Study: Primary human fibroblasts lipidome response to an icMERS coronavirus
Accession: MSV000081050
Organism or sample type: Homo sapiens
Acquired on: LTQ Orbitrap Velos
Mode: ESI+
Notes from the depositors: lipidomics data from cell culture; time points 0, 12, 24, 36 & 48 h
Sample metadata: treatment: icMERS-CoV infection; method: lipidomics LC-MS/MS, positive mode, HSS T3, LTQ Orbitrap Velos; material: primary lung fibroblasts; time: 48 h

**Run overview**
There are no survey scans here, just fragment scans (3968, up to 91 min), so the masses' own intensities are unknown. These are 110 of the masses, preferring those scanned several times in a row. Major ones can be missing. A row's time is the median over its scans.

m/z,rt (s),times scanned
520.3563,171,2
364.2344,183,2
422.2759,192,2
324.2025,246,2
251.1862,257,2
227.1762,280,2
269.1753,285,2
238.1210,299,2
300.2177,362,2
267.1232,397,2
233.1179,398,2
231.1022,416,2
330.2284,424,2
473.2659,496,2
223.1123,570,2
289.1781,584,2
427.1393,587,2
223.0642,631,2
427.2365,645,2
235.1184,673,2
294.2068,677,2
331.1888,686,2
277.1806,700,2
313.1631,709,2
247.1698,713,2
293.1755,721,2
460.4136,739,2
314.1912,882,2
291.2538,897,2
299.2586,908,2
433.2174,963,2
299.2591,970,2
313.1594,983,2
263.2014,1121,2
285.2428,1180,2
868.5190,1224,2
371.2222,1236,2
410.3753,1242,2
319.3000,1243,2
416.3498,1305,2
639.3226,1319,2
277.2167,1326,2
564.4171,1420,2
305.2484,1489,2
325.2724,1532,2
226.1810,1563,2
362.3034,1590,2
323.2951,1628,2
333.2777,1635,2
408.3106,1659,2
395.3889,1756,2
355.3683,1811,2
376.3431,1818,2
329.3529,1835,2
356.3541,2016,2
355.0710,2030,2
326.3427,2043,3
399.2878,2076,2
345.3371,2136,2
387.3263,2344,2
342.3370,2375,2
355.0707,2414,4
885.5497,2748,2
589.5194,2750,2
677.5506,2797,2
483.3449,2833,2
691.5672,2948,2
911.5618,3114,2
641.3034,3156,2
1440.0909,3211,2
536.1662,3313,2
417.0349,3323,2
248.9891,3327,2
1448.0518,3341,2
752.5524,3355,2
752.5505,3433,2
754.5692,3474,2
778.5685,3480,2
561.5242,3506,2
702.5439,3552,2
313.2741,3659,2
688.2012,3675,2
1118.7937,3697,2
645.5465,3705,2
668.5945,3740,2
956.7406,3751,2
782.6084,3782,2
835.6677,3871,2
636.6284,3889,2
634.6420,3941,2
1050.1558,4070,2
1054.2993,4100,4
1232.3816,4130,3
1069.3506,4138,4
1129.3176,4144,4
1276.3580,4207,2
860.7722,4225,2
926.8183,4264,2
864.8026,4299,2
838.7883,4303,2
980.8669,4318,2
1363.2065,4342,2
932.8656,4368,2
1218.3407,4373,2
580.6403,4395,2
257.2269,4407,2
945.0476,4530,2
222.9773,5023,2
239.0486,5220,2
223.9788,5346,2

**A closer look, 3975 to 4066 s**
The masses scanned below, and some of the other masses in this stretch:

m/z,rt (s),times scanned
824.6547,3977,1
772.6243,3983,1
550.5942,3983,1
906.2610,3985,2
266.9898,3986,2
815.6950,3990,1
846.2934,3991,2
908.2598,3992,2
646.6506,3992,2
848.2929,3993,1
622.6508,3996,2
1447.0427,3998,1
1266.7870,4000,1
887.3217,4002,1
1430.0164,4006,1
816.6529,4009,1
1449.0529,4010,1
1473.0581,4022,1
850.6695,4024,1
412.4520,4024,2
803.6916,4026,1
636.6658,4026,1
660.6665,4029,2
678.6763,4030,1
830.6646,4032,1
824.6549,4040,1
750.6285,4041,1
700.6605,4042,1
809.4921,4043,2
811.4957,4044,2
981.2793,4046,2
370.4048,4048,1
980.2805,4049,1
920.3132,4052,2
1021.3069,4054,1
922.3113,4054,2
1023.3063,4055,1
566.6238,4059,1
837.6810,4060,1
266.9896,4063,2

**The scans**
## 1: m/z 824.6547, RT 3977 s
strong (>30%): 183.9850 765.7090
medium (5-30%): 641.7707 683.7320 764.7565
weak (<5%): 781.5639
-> Best ion formula, uncertain: C48H91NO7P+. Some main peaks are unassigned, so the spectrum may be mixed.

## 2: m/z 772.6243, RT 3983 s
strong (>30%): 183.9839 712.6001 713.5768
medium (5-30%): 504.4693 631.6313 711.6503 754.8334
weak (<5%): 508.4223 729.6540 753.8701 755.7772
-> Best ion formula, uncertain: C44H87NO7P+. Some main peaks are unassigned, so the spectrum may be mixed.

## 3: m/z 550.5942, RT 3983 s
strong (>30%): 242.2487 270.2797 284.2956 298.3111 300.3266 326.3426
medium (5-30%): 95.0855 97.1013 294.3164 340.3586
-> Best ion formula, uncertain: C37H76NO+. Estimated probability 0.57.
Peak assignments: 340.3586: C22H46NO+ | 326.3426: C21H44NO+ | 300.3266: C19H42NO+ | 298.3111: C19H40NO+ | 294.3164: C20H40N+ | 284.2956: C18H38NO+ | 270.2797: C17H36NO+ | 242.2487: C15H32NO+ | 97.1013: C7H13+ | 95.0855: C7H11+
Structure candidates for C37H75NO [M+H]+, most likely first: N-octadecylnonadecanamide, CCCCCCCCCCCCCCCCCCNC(=O)CCCCCCCCCCCCCCCCCC 10% | CCCCCCCCCCCCCCCCCCCCCCNC(=O)CCCCCCCCCCCCCC (in silico) 4% | N-heptadecylicosanamide, CCCCCCCCCCCCCCCCCCCC(=O)NCCCCCCCCCCCCCCCCC 3% | CCCCCCCCCCCCCCCCCCCNC(=O)CCCCCCCCCCCCCCCCC (in silico) 3% | not listed 80%

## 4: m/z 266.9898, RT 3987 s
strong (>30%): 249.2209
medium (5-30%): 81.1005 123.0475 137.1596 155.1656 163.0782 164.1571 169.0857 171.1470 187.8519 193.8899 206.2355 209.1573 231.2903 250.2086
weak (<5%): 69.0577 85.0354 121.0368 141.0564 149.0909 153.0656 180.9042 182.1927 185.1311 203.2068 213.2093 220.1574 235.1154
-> Reads as inorganic or metal-containing ion. This scan alone may not settle the call. Estimated probability 0.78.

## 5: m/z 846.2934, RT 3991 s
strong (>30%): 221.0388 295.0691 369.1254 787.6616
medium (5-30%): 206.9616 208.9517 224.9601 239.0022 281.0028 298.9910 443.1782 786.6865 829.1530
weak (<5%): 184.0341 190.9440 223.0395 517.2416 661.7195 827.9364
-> Reads as siloxane background ion. This scan alone may not settle the call. Estimated probability 0.93.

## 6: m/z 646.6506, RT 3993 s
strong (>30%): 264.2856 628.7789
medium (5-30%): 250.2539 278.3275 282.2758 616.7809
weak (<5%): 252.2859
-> Best ion formula, uncertain: C43H84NO2+. Some main peaks are unassigned, so the spectrum may be mixed.

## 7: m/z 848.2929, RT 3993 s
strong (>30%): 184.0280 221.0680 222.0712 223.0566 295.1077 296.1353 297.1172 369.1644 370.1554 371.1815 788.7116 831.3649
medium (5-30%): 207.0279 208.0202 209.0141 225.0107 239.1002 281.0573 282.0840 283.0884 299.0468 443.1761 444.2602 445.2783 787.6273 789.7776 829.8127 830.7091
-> Reads as siloxane background ion. This scan alone may not settle the call. Estimated probability 0.93.

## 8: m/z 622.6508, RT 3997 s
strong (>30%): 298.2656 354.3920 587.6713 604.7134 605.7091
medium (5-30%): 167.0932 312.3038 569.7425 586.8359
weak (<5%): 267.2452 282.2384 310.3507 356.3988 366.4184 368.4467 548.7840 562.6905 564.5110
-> Composition C41H84NO2+; not identified further. This scan alone may not settle the call. Some main peaks are unassigned, so the spectrum may be mixed.

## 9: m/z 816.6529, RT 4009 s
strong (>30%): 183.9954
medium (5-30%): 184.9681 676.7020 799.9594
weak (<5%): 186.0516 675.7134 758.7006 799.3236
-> Best ion formula, uncertain: C46H91NO8P+. This scan alone may not settle the call. Estimated probability 0.71.

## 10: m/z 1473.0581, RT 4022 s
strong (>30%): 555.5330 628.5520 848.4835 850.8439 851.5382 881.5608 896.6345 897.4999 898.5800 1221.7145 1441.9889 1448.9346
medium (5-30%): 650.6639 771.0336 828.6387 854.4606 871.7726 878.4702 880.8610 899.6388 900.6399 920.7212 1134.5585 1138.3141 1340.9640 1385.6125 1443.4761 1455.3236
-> Best ion formula, uncertain: C81H152NO17P2+. This scan alone may not settle the call. Some main peaks are unassigned, so the spectrum may be mixed.

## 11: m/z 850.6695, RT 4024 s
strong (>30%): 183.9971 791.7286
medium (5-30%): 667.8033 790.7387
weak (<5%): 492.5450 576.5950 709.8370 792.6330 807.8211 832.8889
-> Best ion formula, uncertain: C50H93NO7P+. Some main peaks are unassigned, so the spectrum may be mixed.

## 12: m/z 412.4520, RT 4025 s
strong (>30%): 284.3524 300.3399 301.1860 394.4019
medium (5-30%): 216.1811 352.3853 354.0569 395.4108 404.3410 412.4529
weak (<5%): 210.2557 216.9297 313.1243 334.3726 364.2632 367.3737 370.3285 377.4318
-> Composition C27H58NO+; not identified further. This scan alone may not settle the call. Some main peaks are unassigned, so the spectrum may be mixed.

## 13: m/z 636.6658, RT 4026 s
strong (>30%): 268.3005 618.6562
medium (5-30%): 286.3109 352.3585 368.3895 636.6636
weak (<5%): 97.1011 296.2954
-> Tentatively N-[(2S,3R)-3-hydroxyoctadecan-2-yl]tetracosanamide, CCCCCCCCCCCCCCCCCCCCCCCC(=O)NC(C)C(O)CCCCCCCCCCCCCCC or a related isomer (C42H85NO2, [M+H]+). Estimated probability 0.53.
Peak assignments: 636.6636: C42H86NO2+ precursor | 618.6562: C42H84NO+ (loss of H2O) | 368.3895: C24H50NO+ | 352.3585: C23H46NO+ | 286.3109: C18H40NO+ | 268.3005: C18H38N+

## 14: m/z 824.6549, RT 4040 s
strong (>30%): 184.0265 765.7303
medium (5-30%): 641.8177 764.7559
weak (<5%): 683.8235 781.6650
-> Best ion formula, uncertain: C48H91NO7P+. Some main peaks are unassigned, so the spectrum may be mixed.

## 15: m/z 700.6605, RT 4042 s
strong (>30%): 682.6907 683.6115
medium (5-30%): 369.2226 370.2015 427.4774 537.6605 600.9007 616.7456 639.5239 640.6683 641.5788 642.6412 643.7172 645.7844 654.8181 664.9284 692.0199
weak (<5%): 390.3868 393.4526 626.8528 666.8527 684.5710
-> Best ion formula, uncertain: C44H87NNaO3+. Another ion of the same compound would help confirm this.

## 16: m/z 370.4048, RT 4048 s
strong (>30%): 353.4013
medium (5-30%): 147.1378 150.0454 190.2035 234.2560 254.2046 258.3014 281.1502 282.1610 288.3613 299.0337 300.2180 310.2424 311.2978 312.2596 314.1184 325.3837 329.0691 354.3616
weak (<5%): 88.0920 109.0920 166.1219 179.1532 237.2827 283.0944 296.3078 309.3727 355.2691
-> Best ion formula, uncertain: C24H52NO+. Estimated probability 0.80.
Peak assignments: 325.3837: C23H49+ (loss of CH3NO)

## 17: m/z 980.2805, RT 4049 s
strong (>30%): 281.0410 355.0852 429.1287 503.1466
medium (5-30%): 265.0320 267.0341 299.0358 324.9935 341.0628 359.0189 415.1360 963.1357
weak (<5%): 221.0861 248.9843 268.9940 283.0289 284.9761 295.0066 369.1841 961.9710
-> Reads as siloxane background ion. This scan alone may not settle the call. Estimated probability 0.93.

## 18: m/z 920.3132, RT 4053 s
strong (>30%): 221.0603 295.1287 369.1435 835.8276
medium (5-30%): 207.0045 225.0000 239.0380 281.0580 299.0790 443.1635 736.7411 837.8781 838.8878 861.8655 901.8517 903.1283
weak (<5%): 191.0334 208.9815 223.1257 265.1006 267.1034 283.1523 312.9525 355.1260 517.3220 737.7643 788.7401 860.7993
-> Reads as siloxane background ion. This scan alone may not settle the call. Estimated probability 0.93.

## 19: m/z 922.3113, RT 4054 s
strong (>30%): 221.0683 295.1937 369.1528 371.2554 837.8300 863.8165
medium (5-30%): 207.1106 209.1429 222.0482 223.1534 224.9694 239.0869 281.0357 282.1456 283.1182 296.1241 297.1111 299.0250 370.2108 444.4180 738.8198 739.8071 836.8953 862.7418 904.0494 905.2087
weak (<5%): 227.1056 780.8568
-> Reads as siloxane background ion. This scan alone may not settle the call. Estimated probability 0.93.

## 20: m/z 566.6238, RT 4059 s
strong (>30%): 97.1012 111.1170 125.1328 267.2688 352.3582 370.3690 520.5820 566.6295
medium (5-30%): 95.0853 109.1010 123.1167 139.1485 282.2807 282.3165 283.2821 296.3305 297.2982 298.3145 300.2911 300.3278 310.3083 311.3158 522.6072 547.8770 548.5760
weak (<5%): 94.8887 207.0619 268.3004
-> C38H80NO+; most likely C38H79NO as [M+H]+. No structure assigned. Estimated probability 0.74.
Peak assignments: 566.6295: C38H80NO+ precursor | 520.5820: C36H74N+ (loss of C2H6O) | 300.3278: C19H42NO+ | 296.3305: C20H42N+ | 282.3165: C19H40N+ | 268.3004: C18H38N+ | 267.2688: C18H35O+ | 139.1485: C10H19+ | 125.1328: C9H17+ | 123.1167: C9H15+ | 111.1170: C8H15+ | 109.1010: C8H13+ | 97.1012: C7H13+ | 95.0853: C7H11+
Structure candidates for C38H79NO [M+H]+, most likely first: CCCCCCCCCCCCCCCCCCC[NH+]([O-])CCCCCCCCCCCCCCCCCCC (in silico) 11% | not listed 89%

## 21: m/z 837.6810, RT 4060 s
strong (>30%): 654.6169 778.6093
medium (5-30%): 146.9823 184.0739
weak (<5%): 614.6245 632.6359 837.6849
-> Likely the lipid SM 42:1;O2 (C47H95N2O6P, [M+Na]+). Estimated probability 0.83.
Peak assignments: 837.6849: C47H95N2NaO6P+ precursor | 778.6093: C44H86NNaO6P+ (loss of C3H9N) | 146.9823: C2H5NaO4P+

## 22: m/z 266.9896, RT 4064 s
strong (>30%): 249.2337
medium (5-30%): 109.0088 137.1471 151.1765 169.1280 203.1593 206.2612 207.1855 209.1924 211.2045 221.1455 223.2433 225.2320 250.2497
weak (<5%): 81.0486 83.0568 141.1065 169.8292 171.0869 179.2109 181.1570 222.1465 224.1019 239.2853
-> Reads as inorganic or metal-containing ion. This scan alone may not settle the call. Estimated probability 0.78.

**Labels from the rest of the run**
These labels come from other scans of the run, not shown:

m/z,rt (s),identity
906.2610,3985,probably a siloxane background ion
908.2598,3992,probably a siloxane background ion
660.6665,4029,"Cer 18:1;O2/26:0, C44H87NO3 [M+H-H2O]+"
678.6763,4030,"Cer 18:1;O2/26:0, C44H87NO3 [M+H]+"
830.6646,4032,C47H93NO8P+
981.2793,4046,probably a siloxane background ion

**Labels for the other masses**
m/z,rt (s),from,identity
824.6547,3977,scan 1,tentatively C48H91NO7P+ (the spectrum may be mixed)
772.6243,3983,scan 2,tentatively C44H87NO7P+ (the spectrum may be mixed)
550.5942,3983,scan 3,tentatively C37H76NO+
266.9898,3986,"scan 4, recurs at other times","probably an inorganic or metal-containing ion (perhaps background, or a peak's tail)"
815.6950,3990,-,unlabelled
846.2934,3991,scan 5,probably a siloxane background ion
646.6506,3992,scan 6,tentatively C43H84NO2+ (the spectrum may be mixed)
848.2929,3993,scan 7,probably a siloxane background ion
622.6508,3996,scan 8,probably C41H84NO2+ (the spectrum may be mixed)
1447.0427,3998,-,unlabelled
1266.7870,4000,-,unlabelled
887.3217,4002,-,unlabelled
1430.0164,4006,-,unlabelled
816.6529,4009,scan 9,tentatively C46H91NO8P+
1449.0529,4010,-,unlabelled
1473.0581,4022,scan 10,tentatively C81H152NO17P2+ (the spectrum may be mixed)
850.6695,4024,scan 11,tentatively C50H93NO7P+ (the spectrum may be mixed)
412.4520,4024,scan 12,probably C27H58NO+ (the spectrum may be mixed)
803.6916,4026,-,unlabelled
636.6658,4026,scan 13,"tentatively N-[(2S,3R)-3-hydroxyoctadecan-2-yl]tetracosanamide or an isomer, C42H85NO2 [M+H]+"
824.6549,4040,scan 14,tentatively C48H91NO7P+ (the spectrum may be mixed)
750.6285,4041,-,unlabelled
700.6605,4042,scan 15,tentatively C44H87NNaO3+
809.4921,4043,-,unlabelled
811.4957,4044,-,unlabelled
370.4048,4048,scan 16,tentatively C24H52NO+
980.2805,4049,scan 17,probably a siloxane background ion
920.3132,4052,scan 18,probably a siloxane background ion
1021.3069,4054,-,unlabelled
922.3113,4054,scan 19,probably a siloxane background ion
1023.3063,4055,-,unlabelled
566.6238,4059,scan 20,probably C38H79NO [M+H]+
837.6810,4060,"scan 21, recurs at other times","likely SM 42:1;O2, C47H95N2O6P [M+Na]+ (perhaps background, or a peak's tail)"
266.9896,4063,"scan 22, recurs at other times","probably an inorganic or metal-containing ion (perhaps background, or a peak's tail)"